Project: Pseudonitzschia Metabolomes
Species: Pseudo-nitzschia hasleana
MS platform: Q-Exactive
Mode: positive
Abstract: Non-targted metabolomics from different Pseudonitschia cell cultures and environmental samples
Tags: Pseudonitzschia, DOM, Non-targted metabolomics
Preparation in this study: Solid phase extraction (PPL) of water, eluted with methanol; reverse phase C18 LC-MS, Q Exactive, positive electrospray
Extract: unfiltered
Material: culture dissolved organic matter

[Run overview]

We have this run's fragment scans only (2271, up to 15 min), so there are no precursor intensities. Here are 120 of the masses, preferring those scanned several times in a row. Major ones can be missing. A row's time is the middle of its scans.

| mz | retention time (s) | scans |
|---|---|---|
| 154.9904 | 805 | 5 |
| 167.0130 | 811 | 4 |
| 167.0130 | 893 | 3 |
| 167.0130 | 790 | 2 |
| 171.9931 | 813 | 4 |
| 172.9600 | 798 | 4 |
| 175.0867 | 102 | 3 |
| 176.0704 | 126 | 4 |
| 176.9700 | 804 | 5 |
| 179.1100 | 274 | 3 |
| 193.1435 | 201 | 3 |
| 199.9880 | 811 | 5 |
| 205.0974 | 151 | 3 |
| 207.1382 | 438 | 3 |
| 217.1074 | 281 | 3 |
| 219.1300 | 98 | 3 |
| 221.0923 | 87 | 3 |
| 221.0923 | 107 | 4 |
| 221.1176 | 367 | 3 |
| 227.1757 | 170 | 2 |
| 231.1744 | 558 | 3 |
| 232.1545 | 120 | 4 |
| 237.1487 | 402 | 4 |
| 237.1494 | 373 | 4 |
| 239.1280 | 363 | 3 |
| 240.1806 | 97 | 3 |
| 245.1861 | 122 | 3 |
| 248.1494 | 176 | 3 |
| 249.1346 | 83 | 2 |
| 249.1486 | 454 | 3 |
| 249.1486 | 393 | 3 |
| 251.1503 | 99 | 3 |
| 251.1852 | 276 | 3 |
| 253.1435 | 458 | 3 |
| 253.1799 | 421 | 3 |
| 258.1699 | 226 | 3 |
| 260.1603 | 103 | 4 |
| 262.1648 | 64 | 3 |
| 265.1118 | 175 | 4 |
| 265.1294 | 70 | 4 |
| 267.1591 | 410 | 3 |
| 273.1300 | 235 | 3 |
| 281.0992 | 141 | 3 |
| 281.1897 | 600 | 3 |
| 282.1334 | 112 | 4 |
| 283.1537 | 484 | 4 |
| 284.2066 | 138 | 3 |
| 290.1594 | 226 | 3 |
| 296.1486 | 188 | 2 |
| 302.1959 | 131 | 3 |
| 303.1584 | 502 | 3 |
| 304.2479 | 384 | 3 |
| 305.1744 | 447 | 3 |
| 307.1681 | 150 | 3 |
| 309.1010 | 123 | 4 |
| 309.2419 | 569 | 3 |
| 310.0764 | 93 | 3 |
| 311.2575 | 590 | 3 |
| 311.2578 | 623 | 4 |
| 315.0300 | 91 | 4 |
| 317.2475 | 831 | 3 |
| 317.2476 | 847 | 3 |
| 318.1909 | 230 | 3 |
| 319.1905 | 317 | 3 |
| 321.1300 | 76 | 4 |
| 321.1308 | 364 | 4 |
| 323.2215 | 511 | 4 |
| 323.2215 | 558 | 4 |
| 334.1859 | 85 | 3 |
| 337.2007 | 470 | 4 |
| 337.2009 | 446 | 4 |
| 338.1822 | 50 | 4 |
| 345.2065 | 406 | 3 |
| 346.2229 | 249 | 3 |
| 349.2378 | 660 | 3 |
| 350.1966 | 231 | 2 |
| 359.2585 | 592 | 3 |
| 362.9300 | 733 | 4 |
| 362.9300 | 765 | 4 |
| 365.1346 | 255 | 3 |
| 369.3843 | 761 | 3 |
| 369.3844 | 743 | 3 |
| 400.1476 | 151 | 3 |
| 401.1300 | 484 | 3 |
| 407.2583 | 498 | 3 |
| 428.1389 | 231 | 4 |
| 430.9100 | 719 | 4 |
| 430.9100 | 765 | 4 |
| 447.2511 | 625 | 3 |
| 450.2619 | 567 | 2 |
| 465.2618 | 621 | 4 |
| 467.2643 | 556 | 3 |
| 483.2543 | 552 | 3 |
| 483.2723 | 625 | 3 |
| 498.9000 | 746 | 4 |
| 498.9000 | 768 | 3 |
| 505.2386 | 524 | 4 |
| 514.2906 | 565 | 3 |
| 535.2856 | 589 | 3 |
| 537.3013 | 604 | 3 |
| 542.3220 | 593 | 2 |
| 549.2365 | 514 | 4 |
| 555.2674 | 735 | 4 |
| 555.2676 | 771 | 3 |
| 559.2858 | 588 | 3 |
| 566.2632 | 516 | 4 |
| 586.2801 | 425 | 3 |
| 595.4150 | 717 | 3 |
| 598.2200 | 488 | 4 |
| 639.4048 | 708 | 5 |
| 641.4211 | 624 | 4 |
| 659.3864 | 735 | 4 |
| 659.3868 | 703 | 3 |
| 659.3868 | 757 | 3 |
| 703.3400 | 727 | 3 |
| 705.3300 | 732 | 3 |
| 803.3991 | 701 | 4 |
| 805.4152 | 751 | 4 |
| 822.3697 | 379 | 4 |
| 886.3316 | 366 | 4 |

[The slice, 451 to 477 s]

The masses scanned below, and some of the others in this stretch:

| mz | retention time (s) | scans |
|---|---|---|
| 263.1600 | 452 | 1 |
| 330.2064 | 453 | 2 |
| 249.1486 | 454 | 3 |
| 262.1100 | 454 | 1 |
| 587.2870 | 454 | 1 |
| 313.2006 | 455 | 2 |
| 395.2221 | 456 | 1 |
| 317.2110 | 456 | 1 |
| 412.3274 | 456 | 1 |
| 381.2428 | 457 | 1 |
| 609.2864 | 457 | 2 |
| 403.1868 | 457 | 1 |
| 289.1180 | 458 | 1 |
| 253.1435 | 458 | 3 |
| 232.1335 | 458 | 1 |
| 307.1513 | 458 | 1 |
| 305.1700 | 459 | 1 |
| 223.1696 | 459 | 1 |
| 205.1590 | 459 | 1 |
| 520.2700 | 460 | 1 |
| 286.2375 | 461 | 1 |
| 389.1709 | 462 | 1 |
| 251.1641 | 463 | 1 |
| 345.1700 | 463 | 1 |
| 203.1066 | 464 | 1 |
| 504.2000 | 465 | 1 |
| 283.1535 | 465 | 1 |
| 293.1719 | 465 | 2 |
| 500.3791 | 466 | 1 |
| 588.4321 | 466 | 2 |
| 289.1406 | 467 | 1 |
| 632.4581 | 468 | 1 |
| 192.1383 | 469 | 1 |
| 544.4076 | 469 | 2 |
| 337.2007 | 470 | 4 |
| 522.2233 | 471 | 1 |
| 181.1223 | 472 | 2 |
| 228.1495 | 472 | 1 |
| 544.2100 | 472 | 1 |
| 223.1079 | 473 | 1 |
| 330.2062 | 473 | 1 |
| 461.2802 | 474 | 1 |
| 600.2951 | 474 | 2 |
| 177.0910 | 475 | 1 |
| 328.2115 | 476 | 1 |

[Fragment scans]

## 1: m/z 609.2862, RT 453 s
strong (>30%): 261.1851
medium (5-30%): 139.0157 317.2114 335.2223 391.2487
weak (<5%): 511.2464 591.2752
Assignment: Tentative formulas, best first: C33H46NaO7S+, score 0.11.

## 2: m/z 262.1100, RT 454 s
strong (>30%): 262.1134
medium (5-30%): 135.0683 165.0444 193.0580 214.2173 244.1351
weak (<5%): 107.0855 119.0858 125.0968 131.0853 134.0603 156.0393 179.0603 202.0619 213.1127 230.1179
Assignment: Fragments with one fitting formula: 131.0853 C10H11+, 119.0858 C9H11+, 107.0855 C8H11+.

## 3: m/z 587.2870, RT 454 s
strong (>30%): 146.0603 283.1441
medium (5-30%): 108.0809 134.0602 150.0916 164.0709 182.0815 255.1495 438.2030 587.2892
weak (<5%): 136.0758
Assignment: Ion C33H39N4O6+, likely [M+H]+ of C33H38N4O6; structure open. Estimated probability 0.87. Likely class: Tetrapyrroles and derivatives.
Possible structures for C33H38N4O6 [M+H]+ (probability): C=CC1=C(C)C(Cc2[nH]c(C3CC(=O)c4c3[nH]c(Cc3[nH]c(C=O)c(C)c3CCO)c4C)c(CCC(=O)O)c2C)NC1=O (12%); none of these (88%)
Peak assignments: 108.0809: C7H10N+; 134.0602: C8H8NO+; 136.0758: C8H10NO+; 146.0603: C9H8NO+; 150.0916: C9H12NO+; 164.0709: C9H10NO2+; 182.0815: C9H12NO3+; 255.1495: C16H19N2O+; 283.1441: C17H19N2O2+; 438.2030: C24H28N3O5+; 587.2892: C33H39N4O6+ (precursor)

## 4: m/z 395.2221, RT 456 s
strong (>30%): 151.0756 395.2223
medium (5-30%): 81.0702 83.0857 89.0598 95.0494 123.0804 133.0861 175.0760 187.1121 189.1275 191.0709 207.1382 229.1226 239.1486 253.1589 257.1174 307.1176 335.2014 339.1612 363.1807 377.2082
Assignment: Best ion formula, uncertain: C25H31O4+. Estimated probability 0.86.
Peak assignments: 81.0702: C6H9+; 83.0857: C6H11+; 95.0494: C6H7O+; 123.0804: C8H11O+; 151.0756: C9H11O2+; 175.0760: C11H11O2+; 187.1121: C13H15O+; 189.1275: C13H17O+; 191.0709: C11H11O3+; 207.1382: C13H19O2+; 229.1226: C15H17O2+; 253.1589: C18H21O+; 257.1174: C16H17O3+; 335.2014: C23H27O2+ loss of C2H4O2; 395.2223: C25H31O4+ (precursor)

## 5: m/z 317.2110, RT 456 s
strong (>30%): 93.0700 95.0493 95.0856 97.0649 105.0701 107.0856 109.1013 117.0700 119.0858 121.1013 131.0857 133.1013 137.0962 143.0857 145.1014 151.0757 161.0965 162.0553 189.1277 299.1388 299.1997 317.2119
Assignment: Ion formula C20H29O3+; adduct and structure open. Estimated probability 1.00.
Peak assignments: 93.0700: C7H9+; 95.0493: C6H7O+; 95.0856: C7H11+; 97.0649: C6H9O+; 105.0701: C8H9+; 107.0856: C8H11+; 109.1013: C8H13+; 117.0700: C9H9+; 119.0858: C9H11+; 121.1013: C9H13+; 131.0857: C10H11+; 133.1013: C10H13+; 137.0962: C9H13O+; 143.0857: C11H11+; 145.1014: C11H13+; 151.0757: C9H11O2+; 161.0965: C11H13O+; 189.1277: C13H17O+; 317.2119: C20H29O3+ (precursor)

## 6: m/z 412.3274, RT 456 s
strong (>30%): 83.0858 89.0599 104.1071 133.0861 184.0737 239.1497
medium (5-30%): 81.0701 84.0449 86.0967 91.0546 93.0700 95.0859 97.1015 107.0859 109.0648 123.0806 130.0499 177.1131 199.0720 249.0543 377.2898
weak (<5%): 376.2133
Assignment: Neutral losses: H2O + NH3 to 377.2898. Fragments with one fitting formula: 133.0861 C6H13O3+, 130.0499 C5H8NO3+, 123.0806 C8H11O+, 109.0648 C7H9O+, 107.0859 C8H11+, 104.1071 C5H14NO+, 97.1015 C7H13+, 95.0859 C7H11+, 93.0700 C7H9+, 91.0546 C7H7+, 89.0599 C4H9O2+, 86.0967 C5H12N+, 84.0449 C4H6NO+, 83.0858 C6H11+, 81.0701 C6H9+.

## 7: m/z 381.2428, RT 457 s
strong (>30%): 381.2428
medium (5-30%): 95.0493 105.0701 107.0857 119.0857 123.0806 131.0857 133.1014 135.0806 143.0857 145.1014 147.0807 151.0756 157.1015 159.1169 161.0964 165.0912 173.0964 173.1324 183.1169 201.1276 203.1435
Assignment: Ion formula C25H33O3+; adduct and structure open. Estimated probability 0.96.
Peak assignments: 95.0493: C6H7O+; 105.0701: C8H9+; 107.0857: C8H11+; 119.0857: C9H11+; 123.0806: C8H11O+; 131.0857: C10H11+; 133.1014: C10H13+; 135.0806: C9H11O+; 143.0857: C11H11+; 145.1014: C11H13+; 147.0807: C10H11O+; 151.0756: C9H11O2+; 157.1015: C12H13+; 159.1169: C12H15+; 161.0964: C11H13O+; 165.0912: C10H13O2+; 173.0964: C12H13O+; 173.1324: C13H17+; 183.1169: C14H15+; 201.1276: C14H17O+; 203.1435: C14H19O+; 381.2428: C25H33O3+ (precursor)

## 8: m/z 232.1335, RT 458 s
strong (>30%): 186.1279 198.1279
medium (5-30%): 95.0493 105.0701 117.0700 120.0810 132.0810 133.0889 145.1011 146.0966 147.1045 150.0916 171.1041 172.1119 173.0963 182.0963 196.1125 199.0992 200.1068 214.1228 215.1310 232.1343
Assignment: Ion C14H18NO2+, likely [M+H]+ of C14H17NO2; structure open. Estimated probability 0.84.
Peak assignments: 95.0493: C6H7O+; 105.0701: C8H9+; 117.0700: C9H9+; 120.0810: C8H10N+; 132.0810: C9H10N+; 145.1011: C11H13+ loss of C3H5NO2; 146.0966: C10H12N+ loss of C4H6O2; 150.0916: C9H12NO+ loss of C5H6O; 172.1119: C12H14N+ loss of C2H4O2; 173.0963: C12H13O+ loss of C2H5NO; 182.0963: C13H12N+; 186.1279: C13H16N+ loss of CH2O2; 196.1125: C14H14N+ loss of 2 H2O; 199.0992: C13H13NO+•; 200.1068: C13H14NO+ loss of CH4O; 214.1228: C14H16NO+ loss of H2O; 215.1310: C14H17NO+•; 232.1343: C14H18NO2+ (precursor)

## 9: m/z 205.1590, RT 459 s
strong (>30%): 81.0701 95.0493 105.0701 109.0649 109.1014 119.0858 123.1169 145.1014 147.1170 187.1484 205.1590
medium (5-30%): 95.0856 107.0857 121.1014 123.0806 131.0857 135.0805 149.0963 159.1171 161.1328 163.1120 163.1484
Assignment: Ion formula C14H21O+; adduct and structure open. Estimated probability 1.00.
Peak assignments: 81.0701: C6H9+; 95.0493: C6H7O+; 95.0856: C7H11+; 105.0701: C8H9+; 107.0857: C8H11+ loss of C6H10O; 109.0649: C7H9O+ loss of C7H12; 109.1014: C8H13+ loss of C6H8O; 119.0858: C9H11+ loss of C5H10O; 121.1014: C9H13+ loss of C5H8O; 123.0806: C8H11O+ loss of C6H10; 123.1169: C9H15+ loss of C5H6O; 131.0857: C10H11+ loss of C4H10O; 135.0805: C9H11O+ loss of C5H10; 145.1014: C11H13+ loss of C3H8O; 147.1170: C11H15+ loss of C3H6O; 149.0963: C10H13O+ loss of C4H8; 159.1171: C12H15+ loss of C2H6O; 161.1328: C12H17+ loss of C2H4O; 163.1120: C11H15O+ loss of C3H6; 163.1484: C12H19+ loss of C2H2O; 187.1484: C14H19+ loss of H2O; 205.1590: C14H21O+ (precursor)

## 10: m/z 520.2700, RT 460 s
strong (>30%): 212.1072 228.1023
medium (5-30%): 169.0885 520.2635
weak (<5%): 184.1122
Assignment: Tentative formulas, best first: C31H38NO6+, score 0.88. Assuming C31H38NO6+: fragment formulas: 228.1023 C14H14NO2+, 212.1072 C14H14NO+, 184.1122 C13H14N+.

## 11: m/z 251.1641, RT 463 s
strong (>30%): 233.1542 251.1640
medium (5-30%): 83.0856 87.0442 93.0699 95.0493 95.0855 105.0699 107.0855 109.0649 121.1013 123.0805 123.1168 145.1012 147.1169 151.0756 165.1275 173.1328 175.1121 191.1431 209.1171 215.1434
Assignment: Ion formula C15H23O3+; adduct and structure open. Estimated probability 1.00. Likely class: Prenol lipids.
Peak assignments: 83.0856: C6H11+; 87.0442: C4H7O2+; 93.0699: C7H9+; 95.0493: C6H7O+; 95.0855: C7H11+; 105.0699: C8H9+; 107.0855: C8H11+; 109.0649: C7H9O+; 121.1013: C9H13+; 123.0805: C8H11O+; 123.1168: C9H15+; 145.1012: C11H13+; 147.1169: C11H15+; 151.0756: C9H11O2+; 165.1275: C11H17O+ loss of C4H6O2; 173.1328: C13H17+ loss of C2H6O3; 175.1121: C12H15O+ loss of C3H8O2; 191.1431: C13H19O+ loss of C2H4O2; 209.1171: C12H17O3+ loss of C3H6; 215.1434: C15H19O+ loss of 2 H2O; 233.1542: C15H21O2+ loss of H2O; 251.1640: C15H23O3+ (precursor)

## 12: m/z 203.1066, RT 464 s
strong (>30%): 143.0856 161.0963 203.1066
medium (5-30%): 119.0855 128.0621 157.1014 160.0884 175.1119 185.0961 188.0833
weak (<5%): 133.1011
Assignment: Ion formula C13H15O2+; adduct and structure open. Estimated probability 1.00.
Peak assignments: 119.0855: C9H11+ loss of C4H4O2; 133.1011: C10H13+ loss of C3H2O2; 143.0856: C11H11+ loss of C2H4O2; 157.1014: C12H13+ loss of CH2O2; 160.0884: C11H12O+•; 161.0963: C11H13O+ loss of C2H2O; 175.1119: C12H15O+ loss of CO; 185.0961: C13H13O+ loss of H2O; 203.1066: C13H15O2+ (precursor)

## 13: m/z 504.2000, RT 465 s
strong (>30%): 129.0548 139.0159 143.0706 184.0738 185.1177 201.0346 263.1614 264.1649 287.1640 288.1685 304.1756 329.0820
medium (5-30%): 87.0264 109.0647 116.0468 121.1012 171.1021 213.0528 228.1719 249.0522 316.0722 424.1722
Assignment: Fragments with one fitting formula: 171.1021 C9H15O3+, 143.0706 C7H11O3+, 129.0548 C6H9O3+, 121.1012 C9H13+, 109.0647 C7H9O+.

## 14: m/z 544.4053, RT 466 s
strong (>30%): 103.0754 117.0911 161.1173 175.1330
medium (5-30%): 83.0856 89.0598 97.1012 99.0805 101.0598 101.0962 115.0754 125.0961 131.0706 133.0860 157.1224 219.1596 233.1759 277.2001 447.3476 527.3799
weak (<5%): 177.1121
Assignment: Ion C26H58NO10+, likely [M+NH4]+ of C26H54O10; structure open. Estimated probability 0.97. Likely class: Organooxygen compounds.
Possible structures for C26H54O10 [M+NH4]+ (probability): OCCCCCCCCCCOCCOCCOCCOCCOCCOCCOCCOCCO (in silico) (10%); CCCCCCCCC(O)COCCOCCOCCOCCOCCOCCOCCOCCO (4%); none of these (86%)
Peak assignments: 83.0856: C6H11+; 89.0598: C4H9O2+; 97.1012: C7H13+; 99.0805: C6H11O+; 101.0598: C5H9O2+; 101.0962: C6H13O+; 103.0754: C5H11O2+; 115.0754: C6H11O2+; 117.0911: C6H13O2+; 125.0961: C8H13O+; 131.0706: C6H11O3+; 133.0860: C6H13O3+; 157.1224: C9H17O2+; 161.1173: C8H17O3+; 175.1330: C9H19O3+; 177.1121: C8H17O4+; 219.1596: C11H23O4+; 233.1759: C12H25O4+; 527.3799: C26H55O10+ loss of NH3

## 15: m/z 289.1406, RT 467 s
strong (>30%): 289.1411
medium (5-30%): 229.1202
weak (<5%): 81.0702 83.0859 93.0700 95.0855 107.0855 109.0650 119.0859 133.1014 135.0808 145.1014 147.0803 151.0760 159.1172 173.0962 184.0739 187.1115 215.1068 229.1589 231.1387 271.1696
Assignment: Ion C15H22NaO4+, likely [M+Na]+ of C15H22O4; structure open. Estimated probability 0.96.
Peak assignments: 81.0702: C6H9+; 83.0859: C6H11+; 93.0700: C7H9+; 95.0855: C7H11+; 107.0855: C8H11+; 109.0650: C7H9O+; 119.0859: C9H11+; 133.1014: C10H13+; 135.0808: C9H11O+; 145.1014: C11H13+; 147.0803: C10H11O+; 151.0760: C9H11O2+; 159.1172: C12H15+; 173.0962: C12H13O+; 187.1115: C13H15O+; 215.1068: C14H15O2+; 229.1202: C13H18NaO2+ loss of C2H4O2; 231.1387: C15H19O2+; 289.1411: C15H22NaO4+ (precursor)

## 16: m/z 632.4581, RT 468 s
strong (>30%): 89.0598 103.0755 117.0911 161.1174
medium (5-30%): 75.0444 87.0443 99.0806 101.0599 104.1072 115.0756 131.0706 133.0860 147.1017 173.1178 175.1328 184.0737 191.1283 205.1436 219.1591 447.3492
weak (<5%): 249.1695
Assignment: Ion C30H66NO12+, likely [M+NH4]+ of C30H62O12; structure open. Estimated probability 0.98.
Peak assignments: 75.0444: C3H7O2+; 87.0443: C4H7O2+; 89.0598: C4H9O2+; 99.0806: C6H11O+; 101.0599: C5H9O2+; 103.0755: C5H11O2+; 115.0756: C6H11O2+; 117.0911: C6H13O2+; 131.0706: C6H11O3+; 133.0860: C6H13O3+; 147.1017: C7H15O3+; 161.1174: C8H17O3+; 173.1178: C9H17O3+; 175.1328: C9H19O3+; 191.1283: C9H19O4+; 205.1436: C10H21O4+; 219.1591: C11H23O4+; 249.1695: C12H25O5+

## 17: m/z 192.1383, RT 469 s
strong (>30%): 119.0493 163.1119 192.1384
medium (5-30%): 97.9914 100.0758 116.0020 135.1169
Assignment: Ion formula C12H18NO+; adduct and structure open. Estimated probability 0.98. Likely class: Benzene and substituted derivatives. This scan alone may not settle the call.
Peak assignments: 100.0758: C5H10NO+ loss of C7H8; 119.0493: C8H7O+ loss of C4H11N; 135.1169: C10H15+ loss of C2H3NO; 163.1119: C11H15O+ loss of CH3N; 192.1384: C12H18NO+ (precursor)

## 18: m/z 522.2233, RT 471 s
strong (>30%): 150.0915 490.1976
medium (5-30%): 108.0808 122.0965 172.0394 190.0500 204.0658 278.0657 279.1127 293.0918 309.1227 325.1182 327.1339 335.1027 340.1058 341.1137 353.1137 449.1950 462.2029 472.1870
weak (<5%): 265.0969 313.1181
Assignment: Ion C28H32N3O7+, likely [M+H]+ of C28H31N3O7; structure open. Estimated probability 0.97.
Peak assignments: 108.0808: C7H10N+; 122.0965: C8H12N+; 150.0915: C9H12NO+; 172.0394: C10H6NO2+; 190.0500: C10H8NO3+; 204.0658: C11H10NO3+; 265.0969: C16H13N2O2+; 278.0657: C13H12NO6+; 279.1127: C17H15N2O2+; 293.0918: C17H13N2O3+; 309.1227: C18H17N2O3+; 313.1181: C17H17N2O4+; 325.1182: C18H17N2O4+; 327.1339: C18H19N2O4+; 335.1027: C19H15N2O4+; 341.1137: C18H17N2O5+; 353.1137: C19H17N2O5+; 462.2029: C26H28N3O5+ loss of C2H4O2; 472.1870: C27H26N3O5+; 490.1976: C27H28N3O6+ loss of CH4O

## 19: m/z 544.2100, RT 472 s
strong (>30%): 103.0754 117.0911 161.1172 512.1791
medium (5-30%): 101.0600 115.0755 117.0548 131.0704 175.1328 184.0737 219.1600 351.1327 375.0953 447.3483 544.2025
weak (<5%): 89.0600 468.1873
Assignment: Fragments with one fitting formula: 161.1172 C8H17O3+, 131.0704 C6H11O3+, 117.0911 C6H13O2+, 117.0548 C5H9O3+, 115.0755 C6H11O2+, 103.0754 C5H11O2+, 101.0600 C5H9O2+.

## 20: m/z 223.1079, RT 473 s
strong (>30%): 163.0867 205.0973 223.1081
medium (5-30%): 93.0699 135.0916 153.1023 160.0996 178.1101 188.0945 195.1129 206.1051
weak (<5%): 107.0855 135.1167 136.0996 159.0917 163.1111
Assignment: Ion C11H15N2O3+, likely [M+H]+ of C11H14N2O3; structure open. Estimated probability 0.92.
Peak assignments: 93.0699: C7H9+; 107.0855: C8H11+; 135.0916: C8H11N2+ loss of C3H4O3; 135.1167: C10H15+ loss of CN2O3; 153.1023: C8H13N2O+ loss of C3H2O2; 159.0917: C10H11N2+ loss of CH2O2 + H2O; 163.0867: C9H11N2O+ loss of C2H4O2; 188.0945: C11H12N2O+•; 195.1129: C10H15N2O2+ loss of CO; 205.0973: C11H13N2O2+ loss of H2O; 206.1051: C11H14N2O2+•; 223.1081: C11H15N2O3+ (precursor)

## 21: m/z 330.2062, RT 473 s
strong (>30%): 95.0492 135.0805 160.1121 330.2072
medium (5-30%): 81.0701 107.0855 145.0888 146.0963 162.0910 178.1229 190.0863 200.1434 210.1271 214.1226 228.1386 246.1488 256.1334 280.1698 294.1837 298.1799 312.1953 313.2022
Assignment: Ion formula C20H28NO3+; adduct and structure open. Estimated probability 0.99.
Peak assignments: 81.0701: C6H9+; 95.0492: C6H7O+; 107.0855: C8H11+; 135.0805: C9H11O+; 145.0888: C10H11N+•; 146.0963: C10H12N+; 160.1121: C11H14N+; 162.0910: C10H12NO+; 178.1229: C11H16NO+; 190.0863: C11H12NO2+; 200.1434: C14H18N+; 210.1271: C15H16N+; 214.1226: C14H16NO+; 228.1386: C15H18NO+; 246.1488: C15H20NO2+ loss of C5H8O; 256.1334: C16H18NO2+ loss of C4H10O; 280.1698: C19H22NO+; 298.1799: C19H24NO2+ loss of CH4O; 312.1953: C20H26NO2+ loss of H2O; 330.2072: C20H28NO3+ (precursor)

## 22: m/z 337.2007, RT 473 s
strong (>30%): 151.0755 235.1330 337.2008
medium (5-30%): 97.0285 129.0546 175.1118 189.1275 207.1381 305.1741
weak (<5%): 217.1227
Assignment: Ion C19H29O5+, likely [M+H]+ of C19H28O5; structure open. Estimated probability 0.83.
Peak assignments: 97.0285: C5H5O2+; 129.0546: C6H9O3+; 151.0755: C9H11O2+; 175.1118: C12H15O+; 189.1275: C13H17O+; 207.1381: C13H19O2+; 217.1227: C14H17O2+; 235.1330: C14H19O3+; 305.1741: C18H25O4+ loss of CH4O; 337.2008: C19H29O5+ (precursor)

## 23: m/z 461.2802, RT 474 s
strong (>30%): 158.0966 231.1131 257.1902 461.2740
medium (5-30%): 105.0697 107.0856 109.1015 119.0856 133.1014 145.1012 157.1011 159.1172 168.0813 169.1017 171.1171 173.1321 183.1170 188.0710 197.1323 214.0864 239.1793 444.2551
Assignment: Tentative formulas, best first: C29H37N2O3+, score 0.89; C21H41N4O5S+, score 0.09. Top candidate: [M+H]+ of C29H36N2O3. Assuming C29H37N2O3+: assigned product ions: 444.2551 C29H34NO3+, 257.1902 C18H25O+, 239.1793 C18H23+, 231.1131 C13H15N2O2+, 214.0864 C13H12NO2+, 197.1323 C15H17+, 188.0710 C11H10NO2+, 183.1170 C14H15+, 173.1321 C13H17+, 171.1171 C13H15+, 169.1017 C13H13+, 168.0813 C12H10N+, 159.1172 C12H15+, 158.0966 C11H12N+, 157.1011 C12H13+, 145.1012 C11H13+, 133.1014 C10H13+, 119.0856 C9H11+, 109.1015 C8H13+, 107.0856 C8H11+, 105.0697 C8H9+.

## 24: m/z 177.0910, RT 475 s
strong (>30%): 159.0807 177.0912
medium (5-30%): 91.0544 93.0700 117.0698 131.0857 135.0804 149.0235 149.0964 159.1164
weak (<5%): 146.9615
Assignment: Ion formula C11H13O2+; adduct and structure open. Estimated probability 1.00.
Peak assignments: 91.0544: C7H7+ loss of C4H6O2; 93.0700: C7H9+ loss of C4H4O2; 117.0698: C9H9+ loss of C2H4O2; 131.0857: C10H11+ loss of CH2O2; 135.0804: C9H11O+ loss of C2H2O; 149.0964: C10H13O+ loss of CO; 159.0807: C11H11O+ loss of H2O; 177.0912: C11H13O2+ (precursor)

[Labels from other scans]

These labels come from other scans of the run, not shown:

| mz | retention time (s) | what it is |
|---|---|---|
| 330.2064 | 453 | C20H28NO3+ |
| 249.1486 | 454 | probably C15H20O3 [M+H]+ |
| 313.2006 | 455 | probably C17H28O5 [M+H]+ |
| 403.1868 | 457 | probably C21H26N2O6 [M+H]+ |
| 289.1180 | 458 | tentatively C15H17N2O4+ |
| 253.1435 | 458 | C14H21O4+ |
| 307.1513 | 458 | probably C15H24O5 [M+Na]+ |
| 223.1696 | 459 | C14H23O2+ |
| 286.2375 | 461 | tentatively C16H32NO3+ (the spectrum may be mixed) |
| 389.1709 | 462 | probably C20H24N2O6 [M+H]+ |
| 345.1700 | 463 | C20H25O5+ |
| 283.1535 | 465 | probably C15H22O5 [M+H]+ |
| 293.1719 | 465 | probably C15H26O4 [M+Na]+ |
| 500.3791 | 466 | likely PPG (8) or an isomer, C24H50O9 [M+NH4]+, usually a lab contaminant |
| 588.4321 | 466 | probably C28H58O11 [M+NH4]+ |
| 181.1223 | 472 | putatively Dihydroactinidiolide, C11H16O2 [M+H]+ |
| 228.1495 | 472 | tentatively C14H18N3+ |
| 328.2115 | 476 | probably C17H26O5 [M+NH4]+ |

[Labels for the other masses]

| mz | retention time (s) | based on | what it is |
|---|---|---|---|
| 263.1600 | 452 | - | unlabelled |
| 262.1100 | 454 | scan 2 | unlabelled |
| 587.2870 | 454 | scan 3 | probably C33H38N4O6 [M+H]+ |
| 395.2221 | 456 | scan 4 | tentatively C25H31O4+ |
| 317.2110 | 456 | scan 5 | C20H29O3+ |
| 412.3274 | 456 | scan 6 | unlabelled |
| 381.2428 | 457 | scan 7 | C25H33O3+ |
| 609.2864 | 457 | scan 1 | unlabelled |
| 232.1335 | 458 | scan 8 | probably C14H17NO2 [M+H]+ |
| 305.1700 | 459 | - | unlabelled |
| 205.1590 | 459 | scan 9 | C14H21O+ |
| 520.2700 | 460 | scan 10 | unlabelled |
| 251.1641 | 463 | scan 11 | C15H23O3+ |
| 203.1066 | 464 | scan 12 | C13H15O2+ |
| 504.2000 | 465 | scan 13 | unlabelled |
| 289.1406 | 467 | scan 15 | probably C15H22O4 [M+Na]+ |
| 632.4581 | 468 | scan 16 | probably C30H62O12 [M+NH4]+ |
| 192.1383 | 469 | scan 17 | probably C12H18NO+ |
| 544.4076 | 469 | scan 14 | probably C26H54O10 [M+NH4]+ |
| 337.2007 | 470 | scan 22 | probably C19H28O5 [M+H]+ |
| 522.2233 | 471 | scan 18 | probably C28H31N3O7 [M+H]+ |
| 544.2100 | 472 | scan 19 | unlabelled |
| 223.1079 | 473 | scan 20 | probably C11H14N2O3 [M+H]+ |
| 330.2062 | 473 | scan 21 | C20H28NO3+ |
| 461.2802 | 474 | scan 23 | unlabelled |
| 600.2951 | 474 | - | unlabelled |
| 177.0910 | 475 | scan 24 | C11H13O2+ |